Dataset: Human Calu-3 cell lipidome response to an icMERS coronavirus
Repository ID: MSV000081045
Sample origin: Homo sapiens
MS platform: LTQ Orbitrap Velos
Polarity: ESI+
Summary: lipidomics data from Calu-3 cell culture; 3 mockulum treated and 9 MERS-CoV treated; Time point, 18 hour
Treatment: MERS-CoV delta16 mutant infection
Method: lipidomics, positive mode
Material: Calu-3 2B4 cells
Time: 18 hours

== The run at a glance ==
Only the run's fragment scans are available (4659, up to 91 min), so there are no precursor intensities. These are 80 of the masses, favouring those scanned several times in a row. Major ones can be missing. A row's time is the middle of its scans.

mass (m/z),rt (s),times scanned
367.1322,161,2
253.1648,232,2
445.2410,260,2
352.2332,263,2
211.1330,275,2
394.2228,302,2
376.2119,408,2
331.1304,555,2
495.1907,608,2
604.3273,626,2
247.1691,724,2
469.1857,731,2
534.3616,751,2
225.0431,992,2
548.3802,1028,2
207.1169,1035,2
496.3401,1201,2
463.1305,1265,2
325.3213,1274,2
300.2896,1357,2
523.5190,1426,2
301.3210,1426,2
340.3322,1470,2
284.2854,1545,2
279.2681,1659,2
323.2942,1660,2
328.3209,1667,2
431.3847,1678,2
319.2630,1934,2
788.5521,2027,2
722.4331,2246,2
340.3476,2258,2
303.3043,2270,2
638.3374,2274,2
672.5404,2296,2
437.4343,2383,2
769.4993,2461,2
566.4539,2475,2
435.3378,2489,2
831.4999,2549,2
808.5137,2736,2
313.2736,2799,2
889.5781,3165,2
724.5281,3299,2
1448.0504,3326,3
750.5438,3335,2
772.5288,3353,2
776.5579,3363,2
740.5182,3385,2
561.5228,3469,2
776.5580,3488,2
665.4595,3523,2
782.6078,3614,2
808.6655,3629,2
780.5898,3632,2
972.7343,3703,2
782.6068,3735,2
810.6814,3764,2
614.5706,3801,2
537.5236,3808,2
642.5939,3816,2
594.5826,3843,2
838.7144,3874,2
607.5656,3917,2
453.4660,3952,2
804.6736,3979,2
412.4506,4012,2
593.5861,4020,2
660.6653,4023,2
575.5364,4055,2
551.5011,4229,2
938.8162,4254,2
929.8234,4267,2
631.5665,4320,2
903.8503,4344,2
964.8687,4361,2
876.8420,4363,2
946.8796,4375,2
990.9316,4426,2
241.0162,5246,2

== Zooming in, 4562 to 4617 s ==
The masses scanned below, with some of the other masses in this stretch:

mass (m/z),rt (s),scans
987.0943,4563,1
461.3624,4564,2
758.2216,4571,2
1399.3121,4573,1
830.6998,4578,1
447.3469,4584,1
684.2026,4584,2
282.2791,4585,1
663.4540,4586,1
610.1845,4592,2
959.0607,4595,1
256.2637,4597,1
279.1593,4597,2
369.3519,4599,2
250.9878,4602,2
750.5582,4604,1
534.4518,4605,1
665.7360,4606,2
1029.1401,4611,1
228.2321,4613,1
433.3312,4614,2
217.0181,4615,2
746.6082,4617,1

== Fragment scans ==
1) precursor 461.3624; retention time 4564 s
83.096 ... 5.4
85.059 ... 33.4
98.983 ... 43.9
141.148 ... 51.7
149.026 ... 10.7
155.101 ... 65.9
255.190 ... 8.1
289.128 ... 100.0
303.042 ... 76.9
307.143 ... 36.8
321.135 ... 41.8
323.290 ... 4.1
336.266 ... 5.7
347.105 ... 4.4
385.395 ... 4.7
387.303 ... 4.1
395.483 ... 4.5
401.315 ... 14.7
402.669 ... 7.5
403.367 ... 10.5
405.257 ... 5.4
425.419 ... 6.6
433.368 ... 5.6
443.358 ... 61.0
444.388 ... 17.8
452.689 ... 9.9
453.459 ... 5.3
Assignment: Best ion formula, uncertain: C29H49O4+. Much of the strong signal is not assigned to this ion.

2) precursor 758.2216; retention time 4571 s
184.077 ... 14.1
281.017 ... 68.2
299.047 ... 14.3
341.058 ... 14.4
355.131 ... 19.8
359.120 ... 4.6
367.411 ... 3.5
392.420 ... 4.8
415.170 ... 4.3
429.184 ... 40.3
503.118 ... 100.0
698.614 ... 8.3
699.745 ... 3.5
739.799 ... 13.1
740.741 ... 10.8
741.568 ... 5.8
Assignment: Reads as siloxane background ion. A better scan would help confirm this.

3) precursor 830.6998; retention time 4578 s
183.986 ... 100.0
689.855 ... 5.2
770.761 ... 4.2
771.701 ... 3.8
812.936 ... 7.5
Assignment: Best ion formula, uncertain: C48H97NO7P+. A better scan would help confirm this.

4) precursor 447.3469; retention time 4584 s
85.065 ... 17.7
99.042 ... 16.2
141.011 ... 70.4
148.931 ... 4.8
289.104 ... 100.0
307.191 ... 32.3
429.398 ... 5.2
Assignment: Best ion formula, uncertain: C28H47O4+. Much of the strong signal is not assigned to this ion.

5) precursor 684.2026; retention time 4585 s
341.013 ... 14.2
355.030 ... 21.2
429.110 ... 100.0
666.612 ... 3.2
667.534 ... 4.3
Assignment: Reads as siloxane background ion. A better scan would help confirm this.

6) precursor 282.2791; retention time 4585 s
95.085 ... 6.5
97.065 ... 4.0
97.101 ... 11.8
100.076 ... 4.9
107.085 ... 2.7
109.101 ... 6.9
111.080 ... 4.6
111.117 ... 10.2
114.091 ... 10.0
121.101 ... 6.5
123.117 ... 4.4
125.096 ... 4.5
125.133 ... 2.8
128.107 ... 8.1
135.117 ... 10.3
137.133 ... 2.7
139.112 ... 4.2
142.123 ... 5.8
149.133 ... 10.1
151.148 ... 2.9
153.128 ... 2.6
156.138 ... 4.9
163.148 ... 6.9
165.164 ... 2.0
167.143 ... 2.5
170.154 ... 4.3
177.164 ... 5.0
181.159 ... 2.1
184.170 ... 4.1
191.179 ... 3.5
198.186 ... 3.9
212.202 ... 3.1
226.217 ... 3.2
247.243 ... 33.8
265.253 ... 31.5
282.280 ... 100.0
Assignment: A weak lead: FA 18:1 amide, C18H35NO, [M+H]+.
Annotated peaks:
  95.085: C7H11+ (loss of C11H25NO)
  97.065: C6H9O+ (loss of C12H27N)
  97.101: C7H13+ (loss of C11H23NO)
  100.076: C5H10NO+ (loss of C13H26)
  107.085: C8H11+
  109.101: C8H13+ (loss of C10H23NO)
  111.080: C7H11O+ (loss of C11H25N)
  111.117: C8H15+ (loss of C10H21NO)
  114.091: C6H12NO+ (loss of C12H24)
  121.101: C9H13+
  123.117: C9H15+ (loss of C9H21NO)
  125.096: C8H13O+ (loss of C10H23N)
  125.133: C9H17+ (loss of C9H19NO)
  128.107: C7H14NO+ (loss of C11H22)
  135.117: C10H15+
  137.133: C10H17+ (loss of C8H19NO)
  139.112: C9H15O+ (loss of C9H21N)
  142.123: C8H16NO+ (loss of C10H20)
  149.133: C11H17+
  151.148: C11H19+ (loss of C7H17NO)
  153.128: C10H17O+ (loss of C8H19N)
  156.138: C9H18NO+ (loss of C9H18)
  165.164: C12H21+ (loss of C6H15NO)
  167.143: C11H19O+ (loss of C7H17N)
  170.154: C10H20NO+ (loss of C8H16)
  181.159: C12H21O+ (loss of C6H15N)
  184.170: C11H22NO+ (loss of C7H14)
  198.186: C12H24NO+ (loss of C6H12)
  212.202: C13H26NO+ (loss of C5H10)
  226.217: C14H28NO+ (loss of C4H8)
  247.243: C18H31+ (loss of H2O + NH3)
  265.253: C18H33O+ (loss of NH3)
  282.280: precursor

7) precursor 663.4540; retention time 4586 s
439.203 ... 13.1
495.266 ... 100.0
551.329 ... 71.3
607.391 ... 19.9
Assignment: [M+H]+ of C42H63O4P; best candidate, uncertain: Tris(2,4-di-tert-butylphenyl)phosphate, CC(C)(C)c1ccc(OP(=O)(Oc2ccc(C(C)(C)C)cc2C(C)(C)C)Oc2ccc(C(C)(C)C)cc2C(C)(C)C)c(C(C)(C)C)c1. Likely class: Organic phosphoric acids and derivatives.
Possible structures for C42H63O4P [M+H]+ (probability):
  Tris(2,4-di-tert-butylphenyl)phosphate, CC(C)(C)c1ccc(OP(=O)(Oc2ccc(C(C)(C)C)cc2C(C)(C)C)Oc2ccc(C(C)(C)C)cc2C(C)(C)C)c(C(C)(C)C)c1: 0.54
  tris(3,5-ditert-butylphenyl) phosphate, CC(C)(C)c1cc(OP(=O)(Oc2cc(C(C)(C)C)cc(C(C)(C)C)c2)Oc2cc(C(C)(C)C)cc(C(C)(C)C)c2)cc(C(C)(C)C)c1: 0.04
  something else: 0.42
Annotated peaks:
  439.203: C26H32O4P+
  495.266: C30H40O4P+ (loss of C12H24)
  551.329: C34H48O4P+ (loss of C8H16)
  607.391: C38H56O4P+ (loss of C4H8)

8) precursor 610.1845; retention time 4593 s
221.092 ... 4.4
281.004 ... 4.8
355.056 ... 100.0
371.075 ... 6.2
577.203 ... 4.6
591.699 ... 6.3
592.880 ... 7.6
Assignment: Reads as siloxane background ion. A better scan would help confirm this.

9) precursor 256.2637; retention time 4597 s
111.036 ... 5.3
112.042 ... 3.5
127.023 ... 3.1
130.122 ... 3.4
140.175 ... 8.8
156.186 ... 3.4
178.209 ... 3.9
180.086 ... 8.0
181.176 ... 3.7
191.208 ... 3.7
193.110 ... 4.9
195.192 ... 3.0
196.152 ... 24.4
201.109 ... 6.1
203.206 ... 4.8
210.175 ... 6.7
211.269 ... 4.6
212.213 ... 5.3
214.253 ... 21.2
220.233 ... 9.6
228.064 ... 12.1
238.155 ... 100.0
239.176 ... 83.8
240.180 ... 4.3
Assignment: Best ion formula, uncertain: C16H34NO+. A better scan would help confirm this.

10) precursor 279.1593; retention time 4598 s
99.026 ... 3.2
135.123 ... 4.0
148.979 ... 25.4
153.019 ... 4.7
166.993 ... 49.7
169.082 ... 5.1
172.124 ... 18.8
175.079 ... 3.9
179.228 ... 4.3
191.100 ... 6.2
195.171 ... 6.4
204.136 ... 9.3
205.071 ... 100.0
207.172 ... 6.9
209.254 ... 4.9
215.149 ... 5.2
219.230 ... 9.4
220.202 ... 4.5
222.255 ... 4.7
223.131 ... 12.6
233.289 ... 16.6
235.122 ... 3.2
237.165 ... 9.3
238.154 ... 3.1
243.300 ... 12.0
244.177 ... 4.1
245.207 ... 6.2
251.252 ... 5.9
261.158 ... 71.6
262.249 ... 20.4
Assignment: Composition C16H23O4+; not identified further. A better scan would help confirm this. Much of the strong signal is not assigned to this ion.

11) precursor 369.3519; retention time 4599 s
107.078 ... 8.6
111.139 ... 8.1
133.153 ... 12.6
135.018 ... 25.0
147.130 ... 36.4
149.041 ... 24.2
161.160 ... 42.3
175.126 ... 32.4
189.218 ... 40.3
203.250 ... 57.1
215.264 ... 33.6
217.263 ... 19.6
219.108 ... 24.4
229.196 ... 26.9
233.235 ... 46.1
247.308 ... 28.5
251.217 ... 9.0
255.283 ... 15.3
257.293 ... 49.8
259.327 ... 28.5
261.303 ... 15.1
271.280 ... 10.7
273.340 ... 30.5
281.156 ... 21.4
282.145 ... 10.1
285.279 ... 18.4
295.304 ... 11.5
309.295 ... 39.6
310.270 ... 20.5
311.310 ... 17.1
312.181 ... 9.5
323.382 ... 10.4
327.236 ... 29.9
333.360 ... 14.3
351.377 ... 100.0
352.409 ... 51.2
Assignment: Composition C27H45+; not identified further. A better scan would help confirm this. Much of the strong signal is not assigned to this ion.

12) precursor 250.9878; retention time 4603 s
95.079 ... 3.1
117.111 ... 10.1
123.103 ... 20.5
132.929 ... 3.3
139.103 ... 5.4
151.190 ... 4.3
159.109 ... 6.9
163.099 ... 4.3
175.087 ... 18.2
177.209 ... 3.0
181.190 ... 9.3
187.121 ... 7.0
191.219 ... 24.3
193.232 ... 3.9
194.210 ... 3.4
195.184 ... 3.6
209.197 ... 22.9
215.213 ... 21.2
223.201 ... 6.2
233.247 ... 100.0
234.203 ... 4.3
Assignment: Reads as inorganic or metal-containing ion. A better scan would help confirm this.

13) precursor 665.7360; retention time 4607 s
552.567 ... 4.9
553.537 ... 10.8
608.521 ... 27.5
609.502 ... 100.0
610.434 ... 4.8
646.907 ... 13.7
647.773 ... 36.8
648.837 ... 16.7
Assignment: Reads as inorganic or metal-containing ion.

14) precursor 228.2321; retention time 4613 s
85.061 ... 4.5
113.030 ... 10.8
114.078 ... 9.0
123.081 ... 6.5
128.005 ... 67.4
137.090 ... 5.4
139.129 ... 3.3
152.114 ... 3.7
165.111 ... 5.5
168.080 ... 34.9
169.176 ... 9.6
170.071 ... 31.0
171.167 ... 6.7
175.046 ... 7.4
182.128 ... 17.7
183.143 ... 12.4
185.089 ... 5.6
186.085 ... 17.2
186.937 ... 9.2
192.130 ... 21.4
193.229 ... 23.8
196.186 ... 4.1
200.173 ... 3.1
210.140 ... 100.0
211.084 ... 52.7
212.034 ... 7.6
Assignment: Best ion formula, uncertain: C14H30NO+. A better scan would help confirm this. Much of the strong signal is not assigned to this ion.

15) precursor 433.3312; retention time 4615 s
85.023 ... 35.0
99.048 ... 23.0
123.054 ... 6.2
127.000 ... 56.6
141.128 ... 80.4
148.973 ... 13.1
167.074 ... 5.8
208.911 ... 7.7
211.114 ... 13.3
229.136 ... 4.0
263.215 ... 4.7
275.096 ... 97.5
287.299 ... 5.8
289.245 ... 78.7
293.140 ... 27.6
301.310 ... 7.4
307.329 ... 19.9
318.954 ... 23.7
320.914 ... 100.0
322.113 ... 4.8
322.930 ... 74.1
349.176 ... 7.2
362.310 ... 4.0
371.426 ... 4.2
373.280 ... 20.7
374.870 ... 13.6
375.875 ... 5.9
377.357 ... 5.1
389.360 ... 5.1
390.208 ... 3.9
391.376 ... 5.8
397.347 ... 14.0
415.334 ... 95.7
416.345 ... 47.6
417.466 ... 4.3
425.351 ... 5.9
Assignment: Best ion formula, uncertain: C27H45O4+. Much of the strong signal is not assigned to this ion.

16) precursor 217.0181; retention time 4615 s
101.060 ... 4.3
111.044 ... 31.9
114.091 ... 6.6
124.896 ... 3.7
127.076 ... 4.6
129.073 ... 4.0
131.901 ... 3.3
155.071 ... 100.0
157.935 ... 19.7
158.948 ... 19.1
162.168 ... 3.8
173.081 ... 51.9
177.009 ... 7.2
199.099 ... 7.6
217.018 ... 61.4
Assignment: Low-mass fragments fit 111.044 C6H7O2+. No confident formula. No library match.

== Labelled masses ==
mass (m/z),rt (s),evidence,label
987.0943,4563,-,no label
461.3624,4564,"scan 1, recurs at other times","tentatively C29H49O4+ (the spectrum may be mixed) (perhaps background, or a peak's tail)"
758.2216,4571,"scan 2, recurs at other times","probably a siloxane background ion (perhaps background, or a peak's tail)"
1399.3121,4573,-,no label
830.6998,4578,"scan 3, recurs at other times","tentatively C48H97NO7P+ (perhaps background, or a peak's tail)"
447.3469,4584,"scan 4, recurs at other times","tentatively C28H47O4+ (the spectrum may be mixed) (perhaps background, or a peak's tail)"
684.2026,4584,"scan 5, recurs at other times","probably a siloxane background ion (perhaps background, or a peak's tail)"
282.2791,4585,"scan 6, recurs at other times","tentatively FA 18:1 amide, C18H35NO [M+H]+, usually a lab contaminant (perhaps background, or a peak's tail)"
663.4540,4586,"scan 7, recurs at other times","tentatively Tris(2,4-di-tert-butylphenyl)phosphate, C42H63O4P [M+H]+, usually a lab contaminant (perhaps background, or a peak's tail)"
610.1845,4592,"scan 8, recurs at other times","probably a siloxane background ion (perhaps background, or a peak's tail)"
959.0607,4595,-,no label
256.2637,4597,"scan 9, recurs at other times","tentatively C16H34NO+ (perhaps background, or a peak's tail)"
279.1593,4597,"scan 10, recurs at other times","probably C16H23O4+ (the spectrum may be mixed) (perhaps background, or a peak's tail)"
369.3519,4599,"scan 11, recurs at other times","probably C27H45+ (the spectrum may be mixed) (perhaps background, or a peak's tail)"
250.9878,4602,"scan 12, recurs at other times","probably an inorganic or metal-containing ion (perhaps background, or a peak's tail)"
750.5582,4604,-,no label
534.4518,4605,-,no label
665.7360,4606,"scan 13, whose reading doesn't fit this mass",no label
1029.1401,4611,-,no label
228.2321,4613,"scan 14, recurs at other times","tentatively C14H30NO+ (the spectrum may be mixed) (perhaps background, or a peak's tail)"
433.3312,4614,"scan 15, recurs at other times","tentatively C27H45O4+ (the spectrum may be mixed) (perhaps background, or a peak's tail)"
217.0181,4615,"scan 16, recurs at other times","no label (perhaps background, or a peak's tail)"
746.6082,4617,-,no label